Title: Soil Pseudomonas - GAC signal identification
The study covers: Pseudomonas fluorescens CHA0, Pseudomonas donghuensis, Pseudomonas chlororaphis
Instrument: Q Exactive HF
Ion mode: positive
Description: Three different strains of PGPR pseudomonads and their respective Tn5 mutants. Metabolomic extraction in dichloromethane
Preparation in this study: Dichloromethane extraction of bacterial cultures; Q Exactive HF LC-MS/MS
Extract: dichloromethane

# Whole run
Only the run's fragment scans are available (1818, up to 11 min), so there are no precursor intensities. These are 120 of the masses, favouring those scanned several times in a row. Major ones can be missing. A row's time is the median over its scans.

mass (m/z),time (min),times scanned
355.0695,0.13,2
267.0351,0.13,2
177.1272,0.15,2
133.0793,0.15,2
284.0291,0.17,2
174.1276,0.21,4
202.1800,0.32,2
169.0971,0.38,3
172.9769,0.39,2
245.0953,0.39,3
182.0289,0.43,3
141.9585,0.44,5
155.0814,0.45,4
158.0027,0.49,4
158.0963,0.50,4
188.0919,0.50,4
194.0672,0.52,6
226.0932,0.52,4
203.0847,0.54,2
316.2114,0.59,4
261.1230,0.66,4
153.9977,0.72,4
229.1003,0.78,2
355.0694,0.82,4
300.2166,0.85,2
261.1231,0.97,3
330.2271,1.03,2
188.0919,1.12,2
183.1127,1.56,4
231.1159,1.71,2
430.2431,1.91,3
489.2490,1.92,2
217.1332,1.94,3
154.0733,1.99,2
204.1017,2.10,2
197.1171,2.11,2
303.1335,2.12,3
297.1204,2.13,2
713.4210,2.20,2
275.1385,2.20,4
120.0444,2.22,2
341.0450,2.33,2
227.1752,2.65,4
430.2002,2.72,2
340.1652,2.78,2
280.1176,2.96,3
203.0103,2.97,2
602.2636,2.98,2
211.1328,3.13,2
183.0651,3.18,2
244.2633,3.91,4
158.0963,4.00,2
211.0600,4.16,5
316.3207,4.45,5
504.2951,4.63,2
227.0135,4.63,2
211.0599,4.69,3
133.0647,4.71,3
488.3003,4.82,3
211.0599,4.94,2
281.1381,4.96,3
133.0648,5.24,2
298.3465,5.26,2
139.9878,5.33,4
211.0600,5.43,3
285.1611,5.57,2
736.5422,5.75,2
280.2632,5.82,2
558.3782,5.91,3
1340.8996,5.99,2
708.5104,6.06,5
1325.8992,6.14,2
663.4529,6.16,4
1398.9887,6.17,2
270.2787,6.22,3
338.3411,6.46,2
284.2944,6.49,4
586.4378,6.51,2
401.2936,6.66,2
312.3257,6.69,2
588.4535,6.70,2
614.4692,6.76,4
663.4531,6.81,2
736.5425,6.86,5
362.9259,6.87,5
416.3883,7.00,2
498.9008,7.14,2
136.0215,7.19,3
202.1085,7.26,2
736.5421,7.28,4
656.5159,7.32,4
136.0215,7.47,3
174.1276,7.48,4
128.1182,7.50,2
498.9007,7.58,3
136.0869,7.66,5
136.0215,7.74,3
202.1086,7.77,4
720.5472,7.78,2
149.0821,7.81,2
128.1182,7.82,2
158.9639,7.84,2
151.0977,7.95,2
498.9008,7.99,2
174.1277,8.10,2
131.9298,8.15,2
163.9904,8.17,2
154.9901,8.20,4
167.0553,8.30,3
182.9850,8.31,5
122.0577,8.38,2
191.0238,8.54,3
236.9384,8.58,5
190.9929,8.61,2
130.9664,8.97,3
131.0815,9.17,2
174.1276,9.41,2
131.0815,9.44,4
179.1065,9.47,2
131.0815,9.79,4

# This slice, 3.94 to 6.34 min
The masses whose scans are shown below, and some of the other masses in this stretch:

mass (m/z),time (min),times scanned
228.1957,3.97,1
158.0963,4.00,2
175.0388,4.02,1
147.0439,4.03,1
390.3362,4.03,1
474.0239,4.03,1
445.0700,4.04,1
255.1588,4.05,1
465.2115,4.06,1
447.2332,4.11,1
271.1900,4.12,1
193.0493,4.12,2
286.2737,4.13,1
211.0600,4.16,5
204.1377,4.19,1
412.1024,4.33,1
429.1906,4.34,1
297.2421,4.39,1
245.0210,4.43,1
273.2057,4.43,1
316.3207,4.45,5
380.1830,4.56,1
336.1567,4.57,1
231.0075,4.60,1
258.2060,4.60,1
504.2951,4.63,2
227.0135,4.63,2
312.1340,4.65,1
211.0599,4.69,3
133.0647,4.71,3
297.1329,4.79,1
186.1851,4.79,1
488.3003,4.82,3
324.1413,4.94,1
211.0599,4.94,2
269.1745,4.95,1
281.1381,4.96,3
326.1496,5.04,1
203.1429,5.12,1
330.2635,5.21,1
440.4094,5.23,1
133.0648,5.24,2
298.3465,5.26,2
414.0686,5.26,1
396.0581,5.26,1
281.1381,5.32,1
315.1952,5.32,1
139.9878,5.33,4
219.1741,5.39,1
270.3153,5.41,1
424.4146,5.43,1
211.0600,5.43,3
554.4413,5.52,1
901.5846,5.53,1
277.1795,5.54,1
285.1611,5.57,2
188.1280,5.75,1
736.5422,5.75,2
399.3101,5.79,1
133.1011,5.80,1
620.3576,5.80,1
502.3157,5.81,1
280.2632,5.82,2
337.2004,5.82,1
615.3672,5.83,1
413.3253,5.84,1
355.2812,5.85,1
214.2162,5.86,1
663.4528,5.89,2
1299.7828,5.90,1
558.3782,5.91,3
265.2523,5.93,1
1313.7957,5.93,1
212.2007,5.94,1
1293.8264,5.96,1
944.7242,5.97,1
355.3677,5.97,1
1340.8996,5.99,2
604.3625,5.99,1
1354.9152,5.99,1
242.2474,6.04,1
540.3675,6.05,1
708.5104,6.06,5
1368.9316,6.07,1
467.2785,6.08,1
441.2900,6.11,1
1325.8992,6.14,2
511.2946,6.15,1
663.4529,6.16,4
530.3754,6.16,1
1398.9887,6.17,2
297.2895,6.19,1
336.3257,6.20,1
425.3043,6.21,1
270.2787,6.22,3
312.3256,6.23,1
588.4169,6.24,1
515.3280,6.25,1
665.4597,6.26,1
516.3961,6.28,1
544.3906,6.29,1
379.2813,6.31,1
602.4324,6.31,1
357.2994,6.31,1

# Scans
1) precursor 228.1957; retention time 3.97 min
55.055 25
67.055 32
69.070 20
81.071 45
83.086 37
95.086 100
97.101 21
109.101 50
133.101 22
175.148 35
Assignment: Composition C13H26NO2+; not identified further. Estimated probability 1.00.
Peak assignments: m/z 55.055 C4H7+; m/z 67.055 C5H7+; m/z 69.070 C5H9+; m/z 81.071 C6H9+; m/z 83.086 C6H11+; m/z 95.086 C7H11+; m/z 97.101 C7H13+; m/z 109.101 C8H13+; m/z 133.101 C10H13+; m/z 175.148 C13H19+ (loss of 2 H2O + NH3)

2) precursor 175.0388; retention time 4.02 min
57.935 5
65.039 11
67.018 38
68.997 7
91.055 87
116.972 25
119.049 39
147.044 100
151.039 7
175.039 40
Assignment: Composition C10H7O3+; not identified further. Estimated probability 1.00.
Peak assignments: m/z 67.018 C4H3O+; m/z 68.997 C3HO2+; m/z 91.055 C7H7+ (loss of C3O3); m/z 119.049 C8H7O+ (loss of C2O2); m/z 147.044 C9H7O2+ (loss of CO); m/z 175.039 C10H7O3+ (precursor)

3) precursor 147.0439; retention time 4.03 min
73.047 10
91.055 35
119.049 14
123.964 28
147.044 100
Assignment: Composition C9H7O2+; not identified further. Estimated probability 1.00.
Peak assignments: m/z 91.055 C7H7+ (loss of C2O2); m/z 119.049 C8H7O+ (loss of CO); m/z 147.044 C9H7O2+ (precursor)

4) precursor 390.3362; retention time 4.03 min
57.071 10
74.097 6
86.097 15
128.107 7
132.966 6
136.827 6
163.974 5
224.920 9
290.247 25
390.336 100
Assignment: Composition C25H44NO2+; not identified further.

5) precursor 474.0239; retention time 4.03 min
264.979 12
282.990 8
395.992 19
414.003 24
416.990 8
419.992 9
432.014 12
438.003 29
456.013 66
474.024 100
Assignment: Mass differences fit H2O to 456.013, 2 H2O to 438.003, C2H2O to 432.014, C2H4O2 to 414.003.

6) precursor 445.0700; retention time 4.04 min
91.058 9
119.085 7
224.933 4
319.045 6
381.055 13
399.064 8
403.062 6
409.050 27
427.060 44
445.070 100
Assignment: Mass differences fit H2O to 427.060, 2 H2O to 409.050, CH2O2 to 399.064, CH2O2 + H2O to 381.055. By mass alone: 119.085 C9H11+. Formula candidates: C20H17N2O8S+ 0.39.

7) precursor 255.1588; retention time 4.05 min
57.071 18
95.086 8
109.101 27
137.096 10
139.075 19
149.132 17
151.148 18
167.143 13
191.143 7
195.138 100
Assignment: Likely formula C14H22O4 ([M+H]+, ion C14H23O4+). Estimated probability 0.91.
Peak assignments: m/z 57.071 C4H9+; m/z 95.086 C7H11+; m/z 109.101 C8H13+; m/z 137.096 C9H13O+; m/z 139.075 C8H11O2+; m/z 149.132 C11H17+; m/z 151.148 C11H19+; m/z 167.143 C11H19O+ (loss of C3H4O3); m/z 191.143 C13H19O+ (loss of CH2O2 + H2O); m/z 195.138 C12H19O2+ (loss of C2H4O2)

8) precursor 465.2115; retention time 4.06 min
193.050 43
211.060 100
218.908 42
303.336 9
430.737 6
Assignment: Ion formula probably C24H33O9+. Estimated probability 0.62.
Peak assignments: m/z 193.050 C10H9O4+; m/z 211.060 C10H11O5+

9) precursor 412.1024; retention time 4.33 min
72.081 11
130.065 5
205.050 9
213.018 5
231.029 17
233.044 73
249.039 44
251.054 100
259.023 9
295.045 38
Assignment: By mass alone: 130.065 C9H8N+, 72.081 C4H10N+.

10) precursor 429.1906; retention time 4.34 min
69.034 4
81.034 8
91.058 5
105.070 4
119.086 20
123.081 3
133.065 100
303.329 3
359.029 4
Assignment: Ion formula probably C24H29O7+. Estimated probability 0.88.
Peak assignments: m/z 81.034 C5H5O+; m/z 119.086 C9H11+; m/z 133.065 C9H9O+

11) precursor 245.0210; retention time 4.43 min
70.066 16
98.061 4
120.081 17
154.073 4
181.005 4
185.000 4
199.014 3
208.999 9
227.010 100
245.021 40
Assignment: Mass differences fit H2O to 227.010.

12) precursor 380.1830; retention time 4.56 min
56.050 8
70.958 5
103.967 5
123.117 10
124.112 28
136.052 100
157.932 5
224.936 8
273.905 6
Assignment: By mass alone: 124.112 C8H14N+, 123.117 C9H15+. Formula candidates: C17H31ClNO6+ 0.09.

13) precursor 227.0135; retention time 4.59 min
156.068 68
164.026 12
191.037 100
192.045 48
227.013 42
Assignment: Tentatively aminopyrrolnitrin, Nc1c(Cl)cccc1-c1c[nH]cc1Cl (C10H8Cl2N2, [M+H]+). Estimated probability 0.68.
Peak assignments: m/z 164.026 C9H7ClN+ (loss of CH2ClN); m/z 191.037 C10H8ClN2+ (loss of HCl); m/z 192.045 C10H9ClN2+•; m/z 227.013 C10H9Cl2N2+ (precursor)
Possible structures for C10H8Cl2N2 [M+H]+ (probability): 0.68 aminopyrrolnitrin, Nc1c(Cl)cccc1-c1c[nH]cc1Cl; 0.32 none of these

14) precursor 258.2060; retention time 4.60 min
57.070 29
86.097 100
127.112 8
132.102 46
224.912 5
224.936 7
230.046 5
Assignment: Tentatively Leu-C8:0, CCCCCCCC(=O)NC(CC(C)C)C(=O)O or a related isomer (C14H27NO3, [M+H]+). Estimated probability 0.60.
Peak assignments: m/z 57.070 C4H9+; m/z 86.097 C5H12N+; m/z 127.112 C8H15O+; m/z 132.102 C6H14NO2+

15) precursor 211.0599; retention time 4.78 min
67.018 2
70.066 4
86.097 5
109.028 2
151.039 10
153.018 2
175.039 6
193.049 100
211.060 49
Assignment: [M+H]+ of C10H10O5, probably 2,4-diacetylphloroglucinol, CC(=O)c1c(O)cc(O)c(C(C)=O)c1O. Estimated probability 0.78.
Peak assignments: m/z 151.039 C8H7O3+ (loss of C2H4O2); m/z 175.039 C10H7O3+ (loss of 2 H2O); m/z 193.049 C10H9O4+ (loss of H2O); m/z 211.060 C10H11O5+ (precursor)
Possible structures for C10H10O5 [M+H]+ (probability): 0.78 2,4-diacetylphloroglucinol, CC(=O)c1c(O)cc(O)c(C(C)=O)c1O; 0.22 none of these

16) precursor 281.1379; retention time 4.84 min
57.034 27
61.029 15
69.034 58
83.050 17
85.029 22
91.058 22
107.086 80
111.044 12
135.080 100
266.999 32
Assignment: Composition C15H21O5+; not identified further. Estimated probability 0.99.
Peak assignments: m/z 57.034 C3H5O+; m/z 61.029 C2H5O2+; m/z 69.034 C4H5O+; m/z 83.050 C5H7O+; m/z 85.029 C4H5O2+; m/z 107.086 C8H11+; m/z 111.044 C6H7O2+; m/z 135.080 C9H11O+
Possible structures (probability): 0.08 Cc1ccc(C2OC(CO)C(O)C(C(O)CO)O2)cc1C as [M+H-H2O]+; 0.04 Cc1ccc(C2OCC3OCC(O)C(O)C3O2)cc1C as [M+H]+ (in silico); 0.88 none of these

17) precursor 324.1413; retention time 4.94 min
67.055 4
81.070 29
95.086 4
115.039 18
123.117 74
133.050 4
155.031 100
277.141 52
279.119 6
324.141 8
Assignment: Likely formula C14H23NO6 ([M+Na]+, ion C14H23NNaO6+). Estimated probability 0.96. Class: Fatty Acyls.
Peak assignments: m/z 81.070 C6H9+; m/z 115.039 C5H7O3+; m/z 123.117 C9H15+; m/z 133.050 C5H9O4+; m/z 155.031 C5H8NaO4+; m/z 324.141 C14H23NNaO6+ (precursor)

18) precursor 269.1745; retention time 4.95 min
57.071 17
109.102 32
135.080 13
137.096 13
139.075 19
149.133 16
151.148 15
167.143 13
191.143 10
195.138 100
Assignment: Likely formula C15H24O4 ([M+H]+, ion C15H25O4+). Estimated probability 0.85.
Peak assignments: m/z 57.071 C4H9+; m/z 109.102 C8H13+; m/z 135.080 C9H11O+; m/z 137.096 C9H13O+; m/z 139.075 C8H11O2+; m/z 149.133 C11H17+; m/z 151.148 C11H19+; m/z 167.143 C11H19O+; m/z 191.143 C13H19O+ (loss of C2H6O3); m/z 195.138 C12H19O2+ (loss of C3H6O2)

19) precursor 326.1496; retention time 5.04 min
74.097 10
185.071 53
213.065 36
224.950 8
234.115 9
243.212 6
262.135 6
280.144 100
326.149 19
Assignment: Likely formula C18H19N3O3 ([M+H]+, ion C18H20N3O3+). Estimated probability 0.98.
Peak assignments: m/z 74.097 C4H12N+; m/z 185.071 C11H9N2O+; m/z 213.065 C12H9N2O2+; m/z 262.135 C17H16N3+ (loss of CH2O2 + H2O); m/z 280.144 C17H18N3O+ (loss of CH2O2); m/z 326.149 C18H20N3O3+ (precursor)
Possible structures for C18H19N3O3 [M+H]+ (probability): 0.05 CCC(C)C(NC(=O)c1cc2c(cn1)[nH]c1ccccc12)C(=O)O; 0.04 CC(C)CC(NC(=O)c1nccc2c1[nH]c1ccccc12)C(=O)O (in silico); 0.03 CC(C)CC(NC(=O)c1cc2c(cn1)[nH]c1ccccc12)C(=O)O; 0.88 none of these

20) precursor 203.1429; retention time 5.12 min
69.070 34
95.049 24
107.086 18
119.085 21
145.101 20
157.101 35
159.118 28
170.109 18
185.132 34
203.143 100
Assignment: Composition C14H19O+; not identified further. Estimated probability 1.00.
Peak assignments: m/z 69.070 C5H9+; m/z 95.049 C6H7O+; m/z 107.086 C8H11+ (loss of C6H8O); m/z 119.085 C9H11+ (loss of C5H8O); m/z 145.101 C11H13+ (loss of C3H6O); m/z 157.101 C12H13+ (loss of C2H6O); m/z 159.118 C12H15+ (loss of C2H4O); m/z 170.109 C13H14+•; m/z 185.132 C14H17+ (loss of H2O); m/z 203.143 C14H19O+ (precursor)

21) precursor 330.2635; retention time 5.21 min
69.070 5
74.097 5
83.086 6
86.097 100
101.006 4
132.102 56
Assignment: Composition C18H36NO4+; not identified further. Estimated probability 1.00.
Peak assignments: m/z 69.070 C5H9+; m/z 74.097 C4H12N+; m/z 83.086 C6H11+; m/z 86.097 C5H12N+; m/z 132.102 C6H14NO2+

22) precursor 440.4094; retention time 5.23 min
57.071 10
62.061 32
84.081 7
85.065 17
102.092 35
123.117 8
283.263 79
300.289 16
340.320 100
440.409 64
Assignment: Likely formula C27H53NO3 ([M+H]+, ion C27H54NO3+). Estimated probability 0.98.
Peak assignments: m/z 57.071 C4H9+; m/z 62.061 C2H8NO+; m/z 84.081 C5H10N+; m/z 85.065 C5H9O+; m/z 102.092 C5H12NO+; m/z 123.117 C9H15+; m/z 283.263 C18H35O2+; m/z 300.289 C18H38NO2+; m/z 340.320 C21H42NO2+; m/z 440.409 C27H54NO3+ (precursor)
Possible structures for C27H53NO3 [M+H]+ (probability): 0.20 CCCCCCCCCCCCCCCC(=O)OCCN1C(C)(C)CC(O)CC1(C)C (in silico); 0.80 none of these

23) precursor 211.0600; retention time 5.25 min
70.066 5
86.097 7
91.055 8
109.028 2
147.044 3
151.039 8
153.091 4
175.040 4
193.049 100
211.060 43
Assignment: C10H10O5, [M+H]+: 2,4-diacetylphloroglucinol or an isomer (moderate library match). CC(=O)c1c(O)cc(O)c(C(C)=O)c1O.
Peak assignments: m/z 91.055 C7H7+; m/z 109.028 C6H5O2+; m/z 147.044 C9H7O2+ (loss of CH2O2 + H2O); m/z 151.039 C8H7O3+ (loss of C2H4O2); m/z 175.040 C10H7O3+ (loss of 2 H2O); m/z 193.049 C10H9O4+ (loss of H2O); m/z 211.060 C10H11O5+ (precursor)

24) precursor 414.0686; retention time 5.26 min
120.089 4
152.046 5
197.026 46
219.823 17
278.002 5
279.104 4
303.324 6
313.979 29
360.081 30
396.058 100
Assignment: Mass differences fit H2O to 396.058. Formula candidates: C18H18FKN3O3S+ 0.50.

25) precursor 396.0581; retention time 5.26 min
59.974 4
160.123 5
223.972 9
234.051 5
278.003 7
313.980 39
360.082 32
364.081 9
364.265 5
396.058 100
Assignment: Mass differences fit HCl to 360.082.

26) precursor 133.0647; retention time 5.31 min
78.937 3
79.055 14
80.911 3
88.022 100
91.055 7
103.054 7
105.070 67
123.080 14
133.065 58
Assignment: Composition C9H9O+; not identified further.

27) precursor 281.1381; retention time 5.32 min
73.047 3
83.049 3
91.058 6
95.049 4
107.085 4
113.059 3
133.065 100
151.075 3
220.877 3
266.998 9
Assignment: Likely formula C15H20O5 ([M+H]+, ion C15H21O5+). Estimated probability 0.89.
Peak assignments: m/z 133.065 C9H9O+

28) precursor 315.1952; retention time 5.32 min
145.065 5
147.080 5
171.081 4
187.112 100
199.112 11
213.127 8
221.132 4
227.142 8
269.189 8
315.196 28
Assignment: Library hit: 1,4a-dimethyl-9-oxo-7-propan-2-yl-3,4,10,10a-tetrahydro-2H-phenanthrene-1-carboxylic acid; C20H26O3; [M+H]+; CC(C)c1ccc2c(c1)C(=O)CC1C(C)(C(=O)O)CCCC21C.
Peak assignments: m/z 145.065 C10H9O+; m/z 147.080 C10H11O+; m/z 171.081 C12H11O+; m/z 187.112 C13H15O+; m/z 199.112 C14H15O+; m/z 213.127 C15H17O+; m/z 227.142 C16H19O+ (loss of C4H8O2); m/z 269.189 C19H25O+ (loss of CH2O2); m/z 315.196 C20H27O3+ (precursor)

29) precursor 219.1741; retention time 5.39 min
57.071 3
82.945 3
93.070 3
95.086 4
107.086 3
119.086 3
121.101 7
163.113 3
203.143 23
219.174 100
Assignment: Tentatively 3,5-Di-tert-butyl-4-hydroxybenzyl alcohol, CC(C)(C)c1cc(CO)cc(C(C)(C)C)c1O (C15H24O2, [M+H-H2O]+). Estimated probability 0.59.
Peak assignments: m/z 57.071 C4H9+; m/z 93.070 C7H9+; m/z 95.086 C7H11+; m/z 107.086 C8H11+; m/z 119.086 C9H11+; m/z 121.101 C9H13+ (loss of C6H10O); m/z 163.113 C11H15O+ (loss of C4H8); m/z 203.143 C14H19O+ (loss of CH4); m/z 219.174 C15H23O+ (precursor)
Possible structures (probability): 0.59 3,5-Di-tert-butyl-4-hydroxybenzyl alcohol, CC(C)(C)c1cc(CO)cc(C(C)(C)C)c1O as [M+H-H2O]+; 0.04 2,6-di-tert-butyl-4-methoxyphenol, COc1cc(C(C)(C)C)c(O)c(C(C)(C)C)c1 as [M+H-H2O]+; 0.03 3,5-Di-tert-butylbenzaldehyde, CC(C)(C)c1cc(C=O)cc(C(C)(C)C)c1 as [M+H]+; 0.34 none of these

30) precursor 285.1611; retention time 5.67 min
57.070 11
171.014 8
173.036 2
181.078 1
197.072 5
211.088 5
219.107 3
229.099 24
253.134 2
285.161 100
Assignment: Likely formula C15H25O3P ([M+H]+, ion C15H26O3P+). This scan alone may not settle the call. Estimated probability 0.81.
Peak assignments: m/z 57.070 C4H9+; m/z 173.036 C7H10O3P+; m/z 229.099 C11H18O3P+ (loss of C4H8); m/z 285.161 C15H26O3P+ (precursor)
Possible structures for C15H25O3P [M+H]+ (probability): 0.26 (2,4-ditert-butylphenoxy)-methylphosphinic acid, CC(C)(C)c1ccc(OP(C)(=O)O)c(C(C)(C)C)c1; 0.15 (2,4-ditert-butylphenyl) methyl hydrogen phosphite, COP(O)Oc1ccc(C(C)(C)C)cc1C(C)(C)C; 0.59 none of these

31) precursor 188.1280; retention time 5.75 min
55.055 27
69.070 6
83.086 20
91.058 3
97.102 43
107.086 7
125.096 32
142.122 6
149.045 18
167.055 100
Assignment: Composition C9H18NO3+; not identified further. Estimated probability 0.98.
Peak assignments: m/z 55.055 C4H7+; m/z 69.070 C5H9+; m/z 83.086 C6H11+; m/z 97.102 C7H13+ (loss of C2H5NO3); m/z 107.086 C8H11+; m/z 125.096 C8H13O+ (loss of CH5NO2); m/z 142.122 C8H16NO+ (loss of CH2O2)

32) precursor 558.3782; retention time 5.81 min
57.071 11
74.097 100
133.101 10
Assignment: Formula candidates: C33H52NO6+ 0.86. Assuming C33H52NO6+: assigned product ions: 133.101 C10H13+, 74.097 C4H12N+, 57.071 C4H9+.

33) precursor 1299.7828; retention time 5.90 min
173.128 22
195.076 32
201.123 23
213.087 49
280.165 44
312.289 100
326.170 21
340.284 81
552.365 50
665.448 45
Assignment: By mass alone: 173.128 C8H17N2O2+.

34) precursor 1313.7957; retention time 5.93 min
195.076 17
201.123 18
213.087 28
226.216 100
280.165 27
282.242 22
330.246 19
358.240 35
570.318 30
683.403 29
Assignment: No annotation.

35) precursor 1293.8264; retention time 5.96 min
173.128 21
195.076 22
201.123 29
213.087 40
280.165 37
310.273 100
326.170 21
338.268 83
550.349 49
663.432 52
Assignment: By mass alone: 173.128 C8H17N2O2+.

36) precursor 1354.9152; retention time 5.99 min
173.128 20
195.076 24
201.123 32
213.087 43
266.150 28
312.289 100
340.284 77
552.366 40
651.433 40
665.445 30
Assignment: By mass alone: 173.128 C8H17N2O2+.

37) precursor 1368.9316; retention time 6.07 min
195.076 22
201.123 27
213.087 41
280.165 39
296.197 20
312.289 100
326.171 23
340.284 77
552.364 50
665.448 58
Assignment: Unknown.

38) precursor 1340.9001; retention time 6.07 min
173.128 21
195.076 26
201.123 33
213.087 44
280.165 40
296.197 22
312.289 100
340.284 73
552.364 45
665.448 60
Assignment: By mass alone: 173.128 C8H17N2O2+.

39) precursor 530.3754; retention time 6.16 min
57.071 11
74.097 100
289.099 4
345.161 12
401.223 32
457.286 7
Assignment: By mass alone: 74.097 C4H12N+. Formula candidates: C32H53NO3P+ 0.22.

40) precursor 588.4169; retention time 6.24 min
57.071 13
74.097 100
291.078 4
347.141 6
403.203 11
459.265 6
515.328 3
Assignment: By mass alone: 74.097 C4H12N+. Formula candidates: C35H59NO4P+ 0.29.

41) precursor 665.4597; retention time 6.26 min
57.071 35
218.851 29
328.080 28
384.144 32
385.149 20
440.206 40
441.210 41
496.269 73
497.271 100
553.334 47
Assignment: Ion formula probably C42H64O4P+. What was isolated is the M+2 isotope of that ion.

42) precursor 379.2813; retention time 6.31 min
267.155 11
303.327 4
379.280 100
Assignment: Composition C21H40NaO4+; not identified further. This ion alone may not settle the call.

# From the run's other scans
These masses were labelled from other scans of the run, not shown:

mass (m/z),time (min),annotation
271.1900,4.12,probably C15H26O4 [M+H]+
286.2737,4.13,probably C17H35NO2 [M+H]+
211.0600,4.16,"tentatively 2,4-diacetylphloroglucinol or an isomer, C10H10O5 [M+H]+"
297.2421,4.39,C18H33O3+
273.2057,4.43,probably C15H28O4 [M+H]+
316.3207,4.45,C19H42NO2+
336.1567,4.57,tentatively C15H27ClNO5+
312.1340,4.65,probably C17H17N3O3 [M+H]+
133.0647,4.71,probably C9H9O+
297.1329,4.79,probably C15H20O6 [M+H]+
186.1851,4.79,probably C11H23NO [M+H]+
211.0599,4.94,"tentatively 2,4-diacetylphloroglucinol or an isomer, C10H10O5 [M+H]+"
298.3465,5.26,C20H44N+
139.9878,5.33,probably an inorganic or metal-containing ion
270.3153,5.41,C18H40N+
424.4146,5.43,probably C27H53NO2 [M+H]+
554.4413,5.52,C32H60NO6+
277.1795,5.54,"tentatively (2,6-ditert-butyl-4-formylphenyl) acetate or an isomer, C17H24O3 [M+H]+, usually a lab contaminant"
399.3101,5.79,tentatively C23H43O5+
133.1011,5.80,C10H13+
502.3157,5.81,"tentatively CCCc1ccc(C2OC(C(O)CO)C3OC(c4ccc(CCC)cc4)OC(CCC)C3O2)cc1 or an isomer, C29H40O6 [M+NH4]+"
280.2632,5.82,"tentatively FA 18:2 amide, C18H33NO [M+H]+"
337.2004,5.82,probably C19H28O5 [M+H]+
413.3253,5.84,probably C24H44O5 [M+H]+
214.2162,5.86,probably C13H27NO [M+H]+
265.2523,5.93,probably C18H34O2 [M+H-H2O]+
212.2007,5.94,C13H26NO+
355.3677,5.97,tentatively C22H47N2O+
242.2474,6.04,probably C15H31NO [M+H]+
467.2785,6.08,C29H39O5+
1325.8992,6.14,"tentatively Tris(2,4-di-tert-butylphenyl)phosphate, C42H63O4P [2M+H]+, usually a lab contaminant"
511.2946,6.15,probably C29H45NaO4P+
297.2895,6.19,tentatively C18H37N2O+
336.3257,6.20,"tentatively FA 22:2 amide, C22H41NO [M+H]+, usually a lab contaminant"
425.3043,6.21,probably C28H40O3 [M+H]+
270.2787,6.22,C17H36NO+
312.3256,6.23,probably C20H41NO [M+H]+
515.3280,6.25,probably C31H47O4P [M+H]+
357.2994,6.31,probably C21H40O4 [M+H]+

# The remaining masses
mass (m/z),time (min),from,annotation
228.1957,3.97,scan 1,C13H26NO2+
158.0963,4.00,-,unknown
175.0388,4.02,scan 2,C10H7O3+
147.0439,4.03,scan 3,C9H7O2+
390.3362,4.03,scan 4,probably C25H44NO2+
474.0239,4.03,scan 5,unknown
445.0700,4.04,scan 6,unknown
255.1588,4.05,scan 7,probably C14H22O4 [M+H]+
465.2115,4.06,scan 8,tentatively C24H33O9+
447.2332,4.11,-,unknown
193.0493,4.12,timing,"probably [M+H-H2O]+ of the molecule that gives 211.0600 (tentatively 2,4-diacetylphloroglucinol or an isomer)"
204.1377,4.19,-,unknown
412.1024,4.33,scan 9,unknown
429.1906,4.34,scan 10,tentatively C24H29O7+
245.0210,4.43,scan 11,unknown
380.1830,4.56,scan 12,unknown
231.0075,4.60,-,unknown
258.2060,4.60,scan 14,"tentatively Leu-C8:0 or an isomer, C14H27NO3 [M+H]+"
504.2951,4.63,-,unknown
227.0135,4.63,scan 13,"tentatively aminopyrrolnitrin, C10H8Cl2N2 [M+H]+"
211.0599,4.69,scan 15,"likely 2,4-diacetylphloroglucinol, C10H10O5 [M+H]+"
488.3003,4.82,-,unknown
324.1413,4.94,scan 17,probably C14H23NO6 [M+Na]+
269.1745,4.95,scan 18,probably C15H24O4 [M+H]+
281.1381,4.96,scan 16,C15H21O5+
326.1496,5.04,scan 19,probably C18H19N3O3 [M+H]+
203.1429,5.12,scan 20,C14H19O+
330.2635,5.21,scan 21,C18H36NO4+
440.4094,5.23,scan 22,probably C27H53NO3 [M+H]+
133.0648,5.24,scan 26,probably C9H9O+
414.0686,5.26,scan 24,unknown
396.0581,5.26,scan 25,unknown
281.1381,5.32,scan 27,probably C15H20O5 [M+H]+
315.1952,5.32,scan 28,"putatively 1,4a-dimethyl-9-oxo-7-propan-2-yl-3,4,10,10a-tetrahydro-2H-phenanthrene-1-carboxylic acid, C20H26O3 [M+H]+"
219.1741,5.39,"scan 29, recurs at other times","tentatively 3,5-Di-tert-butyl-4-hydroxybenzyl alcohol, C15H24O2 [M+H-H2O]+, usually a lab contaminant (perhaps background, or a peak's tail)"
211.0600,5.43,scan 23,"tentatively 2,4-diacetylphloroglucinol or an isomer, C10H10O5 [M+H]+"
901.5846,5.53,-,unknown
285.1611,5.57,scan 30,probably C15H25O3P [M+H]+
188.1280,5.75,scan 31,C9H18NO3+
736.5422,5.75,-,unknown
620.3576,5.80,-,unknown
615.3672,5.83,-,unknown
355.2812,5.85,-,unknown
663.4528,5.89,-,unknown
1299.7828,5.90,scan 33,unknown
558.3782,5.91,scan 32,unknown
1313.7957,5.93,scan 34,unknown
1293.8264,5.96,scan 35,unknown
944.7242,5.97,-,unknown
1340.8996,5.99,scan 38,unknown
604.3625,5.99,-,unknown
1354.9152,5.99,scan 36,unknown
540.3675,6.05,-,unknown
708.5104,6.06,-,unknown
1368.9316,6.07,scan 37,unknown
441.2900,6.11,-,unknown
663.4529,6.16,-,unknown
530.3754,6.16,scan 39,unknown
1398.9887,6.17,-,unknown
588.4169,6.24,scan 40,unknown
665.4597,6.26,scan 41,perhaps an isotope peak of C42H64O4P+
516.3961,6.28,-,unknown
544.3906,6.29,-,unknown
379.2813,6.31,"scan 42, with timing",probably [M+Na]+ of the molecule that gives 357.2994 (C21H40O4)
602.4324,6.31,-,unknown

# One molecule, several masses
- At 4.16 min, 2 masses probably come from one molecule, tentatively 2,4-diacetylphloroglucinol or an isomer (C10H10O5): 211.0600 [M+H]+ and 193.0493 [M+H-H2O]+.
- At 6.31 min, 2 masses probably come from one molecule, C21H40O4: 357.2994 [M+H]+ and 379.2813 [M+Na]+.